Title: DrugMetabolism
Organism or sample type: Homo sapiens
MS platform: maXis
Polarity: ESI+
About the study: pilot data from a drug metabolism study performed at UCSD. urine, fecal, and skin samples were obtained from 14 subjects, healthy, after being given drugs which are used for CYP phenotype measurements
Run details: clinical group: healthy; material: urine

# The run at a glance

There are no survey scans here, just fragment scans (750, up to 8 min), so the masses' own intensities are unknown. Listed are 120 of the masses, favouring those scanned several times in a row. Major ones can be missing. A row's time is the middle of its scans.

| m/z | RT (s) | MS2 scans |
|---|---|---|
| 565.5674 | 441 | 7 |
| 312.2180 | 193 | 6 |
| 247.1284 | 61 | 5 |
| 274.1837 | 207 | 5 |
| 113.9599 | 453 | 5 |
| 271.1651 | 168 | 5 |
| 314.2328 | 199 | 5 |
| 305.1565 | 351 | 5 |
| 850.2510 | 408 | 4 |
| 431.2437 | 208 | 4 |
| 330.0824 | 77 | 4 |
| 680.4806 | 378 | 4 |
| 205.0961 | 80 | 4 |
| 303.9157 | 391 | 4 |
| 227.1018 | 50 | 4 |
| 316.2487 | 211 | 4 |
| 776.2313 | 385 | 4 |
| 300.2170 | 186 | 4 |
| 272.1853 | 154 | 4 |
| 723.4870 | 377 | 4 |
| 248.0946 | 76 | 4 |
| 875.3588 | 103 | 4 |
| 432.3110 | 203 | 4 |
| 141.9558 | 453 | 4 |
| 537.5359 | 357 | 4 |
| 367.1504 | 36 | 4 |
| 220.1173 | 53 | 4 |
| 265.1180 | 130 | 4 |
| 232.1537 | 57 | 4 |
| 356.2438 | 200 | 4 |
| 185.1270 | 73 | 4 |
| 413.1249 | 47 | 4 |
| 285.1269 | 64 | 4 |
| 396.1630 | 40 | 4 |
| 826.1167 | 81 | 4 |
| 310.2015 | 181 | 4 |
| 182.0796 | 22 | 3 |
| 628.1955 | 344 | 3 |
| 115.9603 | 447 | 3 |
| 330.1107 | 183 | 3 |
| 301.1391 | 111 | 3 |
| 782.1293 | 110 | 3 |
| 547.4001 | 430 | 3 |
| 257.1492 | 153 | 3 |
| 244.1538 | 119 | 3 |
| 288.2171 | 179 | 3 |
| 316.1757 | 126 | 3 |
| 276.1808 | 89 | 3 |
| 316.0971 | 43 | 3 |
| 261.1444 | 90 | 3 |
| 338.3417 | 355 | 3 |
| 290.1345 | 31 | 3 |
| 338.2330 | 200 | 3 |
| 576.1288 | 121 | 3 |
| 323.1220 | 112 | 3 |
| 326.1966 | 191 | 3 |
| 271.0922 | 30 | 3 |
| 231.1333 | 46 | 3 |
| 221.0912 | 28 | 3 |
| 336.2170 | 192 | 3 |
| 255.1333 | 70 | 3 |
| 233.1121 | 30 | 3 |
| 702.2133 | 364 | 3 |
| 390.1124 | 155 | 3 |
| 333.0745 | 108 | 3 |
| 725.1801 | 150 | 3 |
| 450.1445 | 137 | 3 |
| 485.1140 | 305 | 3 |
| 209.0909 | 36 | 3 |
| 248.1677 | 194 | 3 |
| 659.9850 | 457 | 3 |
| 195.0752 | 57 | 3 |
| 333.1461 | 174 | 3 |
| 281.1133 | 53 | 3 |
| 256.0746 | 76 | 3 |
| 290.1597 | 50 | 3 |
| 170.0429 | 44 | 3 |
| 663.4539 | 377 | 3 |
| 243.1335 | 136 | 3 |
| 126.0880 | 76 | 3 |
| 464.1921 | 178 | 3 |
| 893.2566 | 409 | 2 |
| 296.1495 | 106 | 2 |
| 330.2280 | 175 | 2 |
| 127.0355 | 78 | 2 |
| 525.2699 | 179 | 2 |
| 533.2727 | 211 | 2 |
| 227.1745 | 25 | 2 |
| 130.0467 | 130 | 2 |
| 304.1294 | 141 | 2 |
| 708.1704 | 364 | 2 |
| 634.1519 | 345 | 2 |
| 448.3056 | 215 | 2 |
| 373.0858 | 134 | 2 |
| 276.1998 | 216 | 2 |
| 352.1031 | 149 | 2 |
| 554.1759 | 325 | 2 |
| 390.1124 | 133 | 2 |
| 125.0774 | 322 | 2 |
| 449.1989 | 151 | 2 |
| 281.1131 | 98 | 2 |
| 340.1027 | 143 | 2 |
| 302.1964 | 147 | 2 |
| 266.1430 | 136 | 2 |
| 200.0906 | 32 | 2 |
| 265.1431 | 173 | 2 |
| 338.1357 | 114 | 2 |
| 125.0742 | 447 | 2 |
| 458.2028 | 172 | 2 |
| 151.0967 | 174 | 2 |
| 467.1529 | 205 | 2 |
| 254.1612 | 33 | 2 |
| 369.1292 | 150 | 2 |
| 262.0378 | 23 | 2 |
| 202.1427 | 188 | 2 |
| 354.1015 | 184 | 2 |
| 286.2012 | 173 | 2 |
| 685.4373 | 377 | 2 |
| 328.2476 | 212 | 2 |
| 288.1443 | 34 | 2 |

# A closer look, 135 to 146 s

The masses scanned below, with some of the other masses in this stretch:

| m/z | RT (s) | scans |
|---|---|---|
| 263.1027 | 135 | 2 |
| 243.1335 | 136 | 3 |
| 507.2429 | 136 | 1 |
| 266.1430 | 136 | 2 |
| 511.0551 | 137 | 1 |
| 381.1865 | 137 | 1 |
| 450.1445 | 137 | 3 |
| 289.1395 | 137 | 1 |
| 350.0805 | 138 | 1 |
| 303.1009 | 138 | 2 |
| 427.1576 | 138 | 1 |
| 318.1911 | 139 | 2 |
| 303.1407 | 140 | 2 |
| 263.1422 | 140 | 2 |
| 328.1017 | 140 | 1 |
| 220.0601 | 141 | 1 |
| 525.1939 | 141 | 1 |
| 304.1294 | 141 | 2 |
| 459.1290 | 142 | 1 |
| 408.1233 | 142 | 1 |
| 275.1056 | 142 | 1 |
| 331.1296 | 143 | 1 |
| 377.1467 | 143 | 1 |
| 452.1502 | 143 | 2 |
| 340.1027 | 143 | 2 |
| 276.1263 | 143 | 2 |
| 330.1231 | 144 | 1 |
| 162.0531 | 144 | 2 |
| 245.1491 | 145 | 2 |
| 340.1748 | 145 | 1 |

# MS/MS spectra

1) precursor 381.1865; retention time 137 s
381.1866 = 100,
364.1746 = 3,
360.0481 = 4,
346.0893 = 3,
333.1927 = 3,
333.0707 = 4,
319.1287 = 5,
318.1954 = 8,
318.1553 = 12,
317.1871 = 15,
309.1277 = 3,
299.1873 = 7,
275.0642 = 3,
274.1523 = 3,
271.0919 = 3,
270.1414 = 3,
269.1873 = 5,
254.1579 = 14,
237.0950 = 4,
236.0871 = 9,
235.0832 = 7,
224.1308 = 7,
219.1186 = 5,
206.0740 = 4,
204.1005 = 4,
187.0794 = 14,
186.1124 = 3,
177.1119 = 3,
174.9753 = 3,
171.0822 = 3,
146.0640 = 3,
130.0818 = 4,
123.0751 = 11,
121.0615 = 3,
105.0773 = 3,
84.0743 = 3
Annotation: Tentative formulas, best first: C16H33N2O4S2+, score 0.09.

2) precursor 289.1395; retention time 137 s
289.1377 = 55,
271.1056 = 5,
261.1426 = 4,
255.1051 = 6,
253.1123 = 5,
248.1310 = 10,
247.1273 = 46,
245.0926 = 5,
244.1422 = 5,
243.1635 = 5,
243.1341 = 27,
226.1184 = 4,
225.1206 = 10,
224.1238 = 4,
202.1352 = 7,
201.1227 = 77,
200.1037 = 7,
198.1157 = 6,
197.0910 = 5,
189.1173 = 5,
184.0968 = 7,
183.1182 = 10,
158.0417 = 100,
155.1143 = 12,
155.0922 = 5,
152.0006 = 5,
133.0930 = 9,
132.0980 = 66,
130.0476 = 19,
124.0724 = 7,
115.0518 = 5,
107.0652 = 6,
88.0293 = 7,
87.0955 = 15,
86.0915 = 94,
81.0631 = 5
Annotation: Ion C12H21N2O6+, likely [M+H]+ of C12H20N2O6; structure open.

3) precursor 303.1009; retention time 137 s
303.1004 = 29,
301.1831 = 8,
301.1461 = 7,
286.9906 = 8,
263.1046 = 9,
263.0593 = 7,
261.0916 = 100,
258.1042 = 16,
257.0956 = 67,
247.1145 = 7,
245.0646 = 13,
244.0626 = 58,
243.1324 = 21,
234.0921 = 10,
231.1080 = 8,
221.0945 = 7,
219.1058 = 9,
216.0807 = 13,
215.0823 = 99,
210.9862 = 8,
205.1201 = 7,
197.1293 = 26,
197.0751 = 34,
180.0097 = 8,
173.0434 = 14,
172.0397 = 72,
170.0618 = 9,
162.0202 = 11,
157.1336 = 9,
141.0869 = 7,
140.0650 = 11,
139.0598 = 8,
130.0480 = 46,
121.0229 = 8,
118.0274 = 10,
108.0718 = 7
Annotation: Ion C12H19N2O5S+, likely [M+H]+ of C12H18N2O5S; structure open. Class: Carboxylic acids and derivatives.
Ranked candidates for C12H18N2O5S [M+H]+: CCCN1C(=O)CC(SCC(NC(C)=O)C(=O)O)C1=O (in silico) 0.11; none of these 0.89
Peak formulas, by exact mass: 118.0274 = C7H4NO+; 121.0229 = C2H5N2O4+; 130.0480 = C5H8NO3+; 139.0598 = C4H11O5+; 157.1336 = C8H17N2O+; 162.0202 = C5H8NO3S+; 170.0618 = C8H12NOS+; 172.0397 = C10H6NO2+; 197.0751 = C9H13N2OS+; 197.1293 = C10H17N2O2+; 219.1058 = C10H19O3S+; 221.0945 = C8H17N2O3S+; 243.1324 = C11H19N2O4+; 244.0626 = C10H14NO4S+; 257.0956 = C11H17N2O3S+; 261.0916 = C10H17N2O4S+; 303.1004 = precursor

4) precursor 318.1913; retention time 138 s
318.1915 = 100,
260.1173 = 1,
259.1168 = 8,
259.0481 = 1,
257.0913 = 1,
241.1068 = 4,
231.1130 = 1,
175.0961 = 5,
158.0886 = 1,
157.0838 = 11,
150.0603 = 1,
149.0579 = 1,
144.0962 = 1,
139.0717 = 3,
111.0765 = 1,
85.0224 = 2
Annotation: The ion is C15H28NO6+.
Peak formulas, by exact mass: 149.0579 = C9H9O2+; 157.0838 = C8H13O3+; 175.0961 = C8H15O4+; 241.1068 = C12H17O5+; 259.1168 = C12H19O6+; 318.1915 = precursor

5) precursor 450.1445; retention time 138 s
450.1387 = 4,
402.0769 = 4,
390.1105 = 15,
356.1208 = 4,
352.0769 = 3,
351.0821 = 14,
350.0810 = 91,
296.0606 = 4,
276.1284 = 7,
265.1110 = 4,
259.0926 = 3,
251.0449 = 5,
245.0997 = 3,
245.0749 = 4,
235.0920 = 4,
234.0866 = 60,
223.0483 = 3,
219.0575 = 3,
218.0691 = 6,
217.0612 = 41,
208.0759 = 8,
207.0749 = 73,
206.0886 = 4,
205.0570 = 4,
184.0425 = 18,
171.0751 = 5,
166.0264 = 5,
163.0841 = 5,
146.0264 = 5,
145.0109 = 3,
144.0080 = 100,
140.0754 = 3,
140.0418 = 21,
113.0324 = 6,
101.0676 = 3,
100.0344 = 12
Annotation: By mass alone: 113.0324 C4H5N2O2+. Tentative formulas, best first: C19H24N5O6S+, score 0.09.

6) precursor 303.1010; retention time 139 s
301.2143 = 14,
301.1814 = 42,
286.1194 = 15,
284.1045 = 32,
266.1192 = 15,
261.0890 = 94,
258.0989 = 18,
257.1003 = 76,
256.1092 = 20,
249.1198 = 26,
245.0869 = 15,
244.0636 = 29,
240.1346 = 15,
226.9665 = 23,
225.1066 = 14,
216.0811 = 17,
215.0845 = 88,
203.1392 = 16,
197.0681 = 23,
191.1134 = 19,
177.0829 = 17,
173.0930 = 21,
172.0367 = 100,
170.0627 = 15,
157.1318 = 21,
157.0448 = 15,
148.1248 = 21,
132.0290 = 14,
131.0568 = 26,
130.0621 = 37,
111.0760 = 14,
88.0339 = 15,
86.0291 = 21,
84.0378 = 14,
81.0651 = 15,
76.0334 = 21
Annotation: Ion C12H19N2O5S+, likely [M+H]+ of C12H18N2O5S; structure open. This scan alone may not settle the call.
Peak formulas, by exact mass: 132.0290 = C4H6NO4+; 157.1318 = C8H17N2O+; 170.0627 = C8H12NOS+; 173.0930 = C7H13N2O3+; 203.1392 = C9H19N2O3+; 215.0845 = C9H15N2O2S+; 225.1066 = C11H17N2OS+; 244.0636 = C10H14NO4S+; 261.0890 = C10H17N2O4S+

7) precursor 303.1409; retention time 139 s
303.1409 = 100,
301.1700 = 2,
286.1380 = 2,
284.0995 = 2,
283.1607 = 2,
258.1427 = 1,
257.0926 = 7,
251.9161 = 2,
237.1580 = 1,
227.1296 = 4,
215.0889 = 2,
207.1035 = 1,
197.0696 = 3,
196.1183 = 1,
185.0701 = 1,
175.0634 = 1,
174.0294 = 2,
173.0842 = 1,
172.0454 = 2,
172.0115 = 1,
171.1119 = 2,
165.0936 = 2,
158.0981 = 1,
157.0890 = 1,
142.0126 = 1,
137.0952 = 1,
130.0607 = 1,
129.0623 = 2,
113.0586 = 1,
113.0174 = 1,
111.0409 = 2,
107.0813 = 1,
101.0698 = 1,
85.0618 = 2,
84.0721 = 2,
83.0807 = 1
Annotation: By mass alone: 101.0698 C4H9N2O+.

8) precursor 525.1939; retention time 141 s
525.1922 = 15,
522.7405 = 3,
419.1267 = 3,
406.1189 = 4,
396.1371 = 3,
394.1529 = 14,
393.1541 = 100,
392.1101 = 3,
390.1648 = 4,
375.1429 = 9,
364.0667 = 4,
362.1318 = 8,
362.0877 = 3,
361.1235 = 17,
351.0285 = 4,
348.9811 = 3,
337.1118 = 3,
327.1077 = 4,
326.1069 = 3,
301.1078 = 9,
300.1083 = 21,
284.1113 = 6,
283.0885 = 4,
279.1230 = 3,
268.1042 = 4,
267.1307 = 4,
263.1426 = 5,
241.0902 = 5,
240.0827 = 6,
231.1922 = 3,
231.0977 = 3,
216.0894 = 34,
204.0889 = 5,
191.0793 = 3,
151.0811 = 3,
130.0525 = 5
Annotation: Ion C21H29N6O10+, likely [M+H]+ of C21H28N6O10; structure open.
Ranked candidates for C21H28N6O10 [M+H]+: COC(=O)NC(C(=O)OC)C(O)Cc1c(C)nc2n(C)c3c(ncn3C3OC(CO)C(O)C3O)c(=O)n12 0.39; COC(=O)NC(CCc1c(CO)nc2n(C)c3c(ncn3C3OC(CO)C(O)C3O)c(=O)n12)C(=O)OC (in silico) 0.06; none of these 0.55
Peak formulas, by exact mass: 240.0827 = C6H14N3O7+; 525.1922 = precursor

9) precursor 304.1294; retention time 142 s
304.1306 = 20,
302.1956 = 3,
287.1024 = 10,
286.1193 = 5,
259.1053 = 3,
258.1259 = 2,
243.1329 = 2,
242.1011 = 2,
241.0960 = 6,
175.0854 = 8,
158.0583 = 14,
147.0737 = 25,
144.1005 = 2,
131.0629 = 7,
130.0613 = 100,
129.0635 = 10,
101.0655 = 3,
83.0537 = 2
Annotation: [M+H]+ of C15H17N3O4; best candidate, uncertain: indol-3-ylacetylglutamine, NC(=O)CCC(NC(=O)Cc1c[nH]c2ccccc12)C(=O)O.
Ranked candidates for C15H17N3O4 [M+H]+: indol-3-ylacetylglutamine, NC(=O)CCC(NC(=O)Cc1c[nH]c2ccccc12)C(=O)O 0.66; NC(=O)CCC(NC(=O)Cc1cc2ccccc2[nH]1)C(=O)O 0.05; none of these 0.29
Peak formulas, by exact mass: 130.0613 = C4H8N3O2+; 158.0583 = C10H8NO+; 175.0854 = C10H11N2O+; 241.0960 = C14H13N2O2+; 286.1193 = C15H16N3O3+; 287.1024 = C15H15N2O4+; 304.1306 = precursor

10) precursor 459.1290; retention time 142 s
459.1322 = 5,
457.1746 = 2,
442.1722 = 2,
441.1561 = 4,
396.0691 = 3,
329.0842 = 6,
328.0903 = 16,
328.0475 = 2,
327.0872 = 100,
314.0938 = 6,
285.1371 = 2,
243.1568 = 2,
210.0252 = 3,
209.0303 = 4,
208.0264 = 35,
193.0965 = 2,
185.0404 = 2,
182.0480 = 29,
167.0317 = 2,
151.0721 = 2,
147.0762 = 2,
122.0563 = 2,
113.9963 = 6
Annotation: Ion C16H23N6O8S+, likely [M+H]+ of C16H22N6O8S; structure open. Class: Purine nucleosides.
Ranked candidates for C16H22N6O8S [M+H]+: CSc1nc(NC(=O)NC(C(=O)O)C(C)O)c2ncn(C3OC(CO)C(O)C3O)c2n1 0.49; none of these 0.51

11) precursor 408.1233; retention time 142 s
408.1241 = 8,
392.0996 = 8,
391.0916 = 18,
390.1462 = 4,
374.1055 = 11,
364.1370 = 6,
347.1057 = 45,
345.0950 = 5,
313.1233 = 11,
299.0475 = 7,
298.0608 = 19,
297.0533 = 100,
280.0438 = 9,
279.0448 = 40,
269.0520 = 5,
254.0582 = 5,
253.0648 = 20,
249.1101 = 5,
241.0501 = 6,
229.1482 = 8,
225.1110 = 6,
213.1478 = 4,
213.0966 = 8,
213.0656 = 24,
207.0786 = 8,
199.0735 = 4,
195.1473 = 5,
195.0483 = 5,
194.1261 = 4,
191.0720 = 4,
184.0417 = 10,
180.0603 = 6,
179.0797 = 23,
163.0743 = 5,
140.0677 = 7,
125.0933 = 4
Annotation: Ion formula probably C18H22N3O6S+. Another ion of the same compound would help confirm this.
Peak formulas, by exact mass: 163.0743 = C10H11O2+; 179.0797 = C9H11N2O2+; 180.0603 = C4H10N3O5+; 184.0417 = C8H10NO2S+; 191.0720 = C8H15O3S+; 194.1261 = C10H16N3O+; 213.0656 = C12H9N2O2+; 225.1110 = C12H17O4+; 249.1101 = C14H17O4+; 254.0582 = C10H12N3O3S+; 269.0520 = C14H9N2O4+; 280.0438 = C16H10NO2S+; 297.0533 = C12H13N2O5S+; 299.0475 = C15H11N2O3S+; 347.1057 = C17H19N2O4S+; 391.0916 = C18H19N2O6S+; 408.1241 = precursor

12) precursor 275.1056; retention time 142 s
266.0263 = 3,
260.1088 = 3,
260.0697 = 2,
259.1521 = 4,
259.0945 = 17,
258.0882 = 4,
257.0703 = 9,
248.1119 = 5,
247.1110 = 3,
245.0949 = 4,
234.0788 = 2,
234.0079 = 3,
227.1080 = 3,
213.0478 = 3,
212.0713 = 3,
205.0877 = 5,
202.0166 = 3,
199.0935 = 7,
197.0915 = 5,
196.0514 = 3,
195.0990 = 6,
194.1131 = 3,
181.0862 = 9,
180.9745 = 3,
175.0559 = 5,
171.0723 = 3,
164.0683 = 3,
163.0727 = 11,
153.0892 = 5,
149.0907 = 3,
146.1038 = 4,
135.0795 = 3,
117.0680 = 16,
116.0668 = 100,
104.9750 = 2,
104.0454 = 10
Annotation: The ion is C11H19N2O4S+. This scan alone may not settle the call.

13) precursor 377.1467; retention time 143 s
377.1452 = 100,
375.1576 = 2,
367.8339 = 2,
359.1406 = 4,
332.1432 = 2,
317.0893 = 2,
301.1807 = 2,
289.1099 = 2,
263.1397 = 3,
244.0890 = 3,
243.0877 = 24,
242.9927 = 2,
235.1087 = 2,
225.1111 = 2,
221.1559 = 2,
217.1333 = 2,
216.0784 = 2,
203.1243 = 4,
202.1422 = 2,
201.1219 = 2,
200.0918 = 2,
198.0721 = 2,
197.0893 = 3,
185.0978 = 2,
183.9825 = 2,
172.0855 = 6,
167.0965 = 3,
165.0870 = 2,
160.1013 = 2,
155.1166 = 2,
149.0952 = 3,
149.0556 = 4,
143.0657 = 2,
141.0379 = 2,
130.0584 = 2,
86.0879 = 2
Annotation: [M+H]+ of C17H20N4O6; best candidate, uncertain: Riboflavin, Cc1cc2nc3c(=O)[nH]c(=O)nc-3n(CC(O)C(O)C(O)CO)c2cc1C. Class: Pteridines and derivatives.
Ranked candidates for C17H20N4O6 [M+H]+: Riboflavin, Cc1cc2nc3c(=O)[nH]c(=O)nc-3n(CC(O)C(O)C(O)CO)c2cc1C 0.56; Cc1ccc2c(nc3c(=O)[nH]c(=O)nc-3n2CC(O)C(O)C(O)CO)c1C 0.07; none of these 0.37
Peak formulas, by exact mass: 141.0379 = C3H9O6+; 149.0556 = C4H9N2O4+; 149.0952 = C10H13O+; 155.1166 = C8H15N2O+; 165.0870 = C5H13N2O4+; 172.0855 = C10H10N3+; 197.0893 = C9H13N2O3+; 198.0721 = C4H12N3O6+; 200.0918 = C9H14NO4+; 201.1219 = C9H17N2O3+; 216.0784 = C16H10N+; 217.1333 = C13H17N2O+; 263.1397 = C14H19N2O3+; 317.0893 = C14H13N4O5+; 377.1452 = precursor

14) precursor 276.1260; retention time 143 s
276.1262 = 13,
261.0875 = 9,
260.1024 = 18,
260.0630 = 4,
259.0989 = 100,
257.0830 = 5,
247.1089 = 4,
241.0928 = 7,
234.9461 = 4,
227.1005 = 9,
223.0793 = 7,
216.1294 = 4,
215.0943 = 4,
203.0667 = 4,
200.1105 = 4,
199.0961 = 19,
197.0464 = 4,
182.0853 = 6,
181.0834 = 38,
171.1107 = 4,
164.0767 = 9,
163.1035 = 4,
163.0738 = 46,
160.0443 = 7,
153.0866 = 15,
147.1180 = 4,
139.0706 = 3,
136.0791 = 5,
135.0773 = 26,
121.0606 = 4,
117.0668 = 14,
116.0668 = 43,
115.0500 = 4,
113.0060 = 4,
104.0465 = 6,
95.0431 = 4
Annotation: Ion formula probably C12H22NO4S+.
Peak formulas, by exact mass: 163.0738 = C10H11O2+; 181.0834 = C10H13O3+; 199.0961 = C10H15O4+; 223.0793 = C12H15O2S+; 259.0989 = C12H19O4S+; 276.1262 = precursor

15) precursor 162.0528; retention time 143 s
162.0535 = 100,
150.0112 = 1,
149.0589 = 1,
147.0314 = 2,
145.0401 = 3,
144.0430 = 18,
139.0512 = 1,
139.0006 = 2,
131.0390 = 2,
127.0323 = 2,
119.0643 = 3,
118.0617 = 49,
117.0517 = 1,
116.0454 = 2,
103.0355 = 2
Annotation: Mass differences fit CO2 to 118.0617. Tentative formulas, best first: C7H9NNaO2+, score 0.14.

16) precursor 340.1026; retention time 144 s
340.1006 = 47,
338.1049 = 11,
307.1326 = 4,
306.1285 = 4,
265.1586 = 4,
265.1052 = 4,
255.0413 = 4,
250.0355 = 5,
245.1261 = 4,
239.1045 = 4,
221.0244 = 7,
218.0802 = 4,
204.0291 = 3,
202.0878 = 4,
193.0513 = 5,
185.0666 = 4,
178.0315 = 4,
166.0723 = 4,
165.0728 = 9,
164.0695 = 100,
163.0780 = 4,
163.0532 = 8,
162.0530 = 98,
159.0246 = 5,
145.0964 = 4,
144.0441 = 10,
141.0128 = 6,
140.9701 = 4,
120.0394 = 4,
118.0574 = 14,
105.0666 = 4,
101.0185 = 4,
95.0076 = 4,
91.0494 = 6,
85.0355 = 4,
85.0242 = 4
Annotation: Ion C15H18NO8+, likely [M+H]+ of C15H17NO8; structure open. This scan alone may not settle the call.
Peak formulas, by exact mass: 144.0441 = C9H6NO+; 162.0530 = C9H8NO2+; 163.0532 = C13H7+; 164.0695 = C9H10NO2+; 218.0802 = C12H12NO3+; 250.0355 = C11H8NO6+; 340.1006 = precursor

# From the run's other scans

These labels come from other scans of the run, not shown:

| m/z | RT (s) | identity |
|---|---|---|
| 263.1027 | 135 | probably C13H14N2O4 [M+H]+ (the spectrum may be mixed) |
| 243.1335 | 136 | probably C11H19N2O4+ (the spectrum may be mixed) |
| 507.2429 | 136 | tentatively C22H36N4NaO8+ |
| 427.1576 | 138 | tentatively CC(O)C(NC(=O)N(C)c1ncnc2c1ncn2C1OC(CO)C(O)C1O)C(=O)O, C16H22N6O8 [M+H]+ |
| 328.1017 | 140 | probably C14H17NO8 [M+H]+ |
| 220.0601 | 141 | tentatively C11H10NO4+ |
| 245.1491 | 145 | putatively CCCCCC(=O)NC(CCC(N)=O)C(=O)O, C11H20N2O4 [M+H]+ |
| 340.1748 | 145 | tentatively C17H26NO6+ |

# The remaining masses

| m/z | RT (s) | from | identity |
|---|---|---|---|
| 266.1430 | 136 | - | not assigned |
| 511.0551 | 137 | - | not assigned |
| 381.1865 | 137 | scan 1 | not assigned |
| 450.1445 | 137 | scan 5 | not assigned |
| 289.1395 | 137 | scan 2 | probably C12H20N2O6 [M+H]+ |
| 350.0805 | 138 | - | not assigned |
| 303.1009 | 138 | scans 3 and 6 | probably C12H18N2O5S [M+H]+ |
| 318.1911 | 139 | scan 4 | C15H28NO6+ |
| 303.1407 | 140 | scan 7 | not assigned |
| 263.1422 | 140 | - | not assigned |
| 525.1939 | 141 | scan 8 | probably C21H28N6O10 [M+H]+ |
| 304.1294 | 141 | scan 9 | tentatively indol-3-ylacetylglutamine, C15H17N3O4 [M+H]+ |
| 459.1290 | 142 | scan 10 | probably C16H22N6O8S [M+H]+ |
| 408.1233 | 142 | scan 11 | tentatively C18H22N3O6S+ |
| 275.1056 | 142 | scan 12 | probably C11H19N2O4S+ |
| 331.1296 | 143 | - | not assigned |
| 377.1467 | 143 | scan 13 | tentatively Riboflavin, C17H20N4O6 [M+H]+ |
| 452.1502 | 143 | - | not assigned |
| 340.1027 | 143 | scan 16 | probably C15H17NO8 [M+H]+ |
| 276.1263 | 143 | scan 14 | tentatively C12H22NO4S+ |
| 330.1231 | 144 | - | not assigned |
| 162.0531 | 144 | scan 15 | not assigned |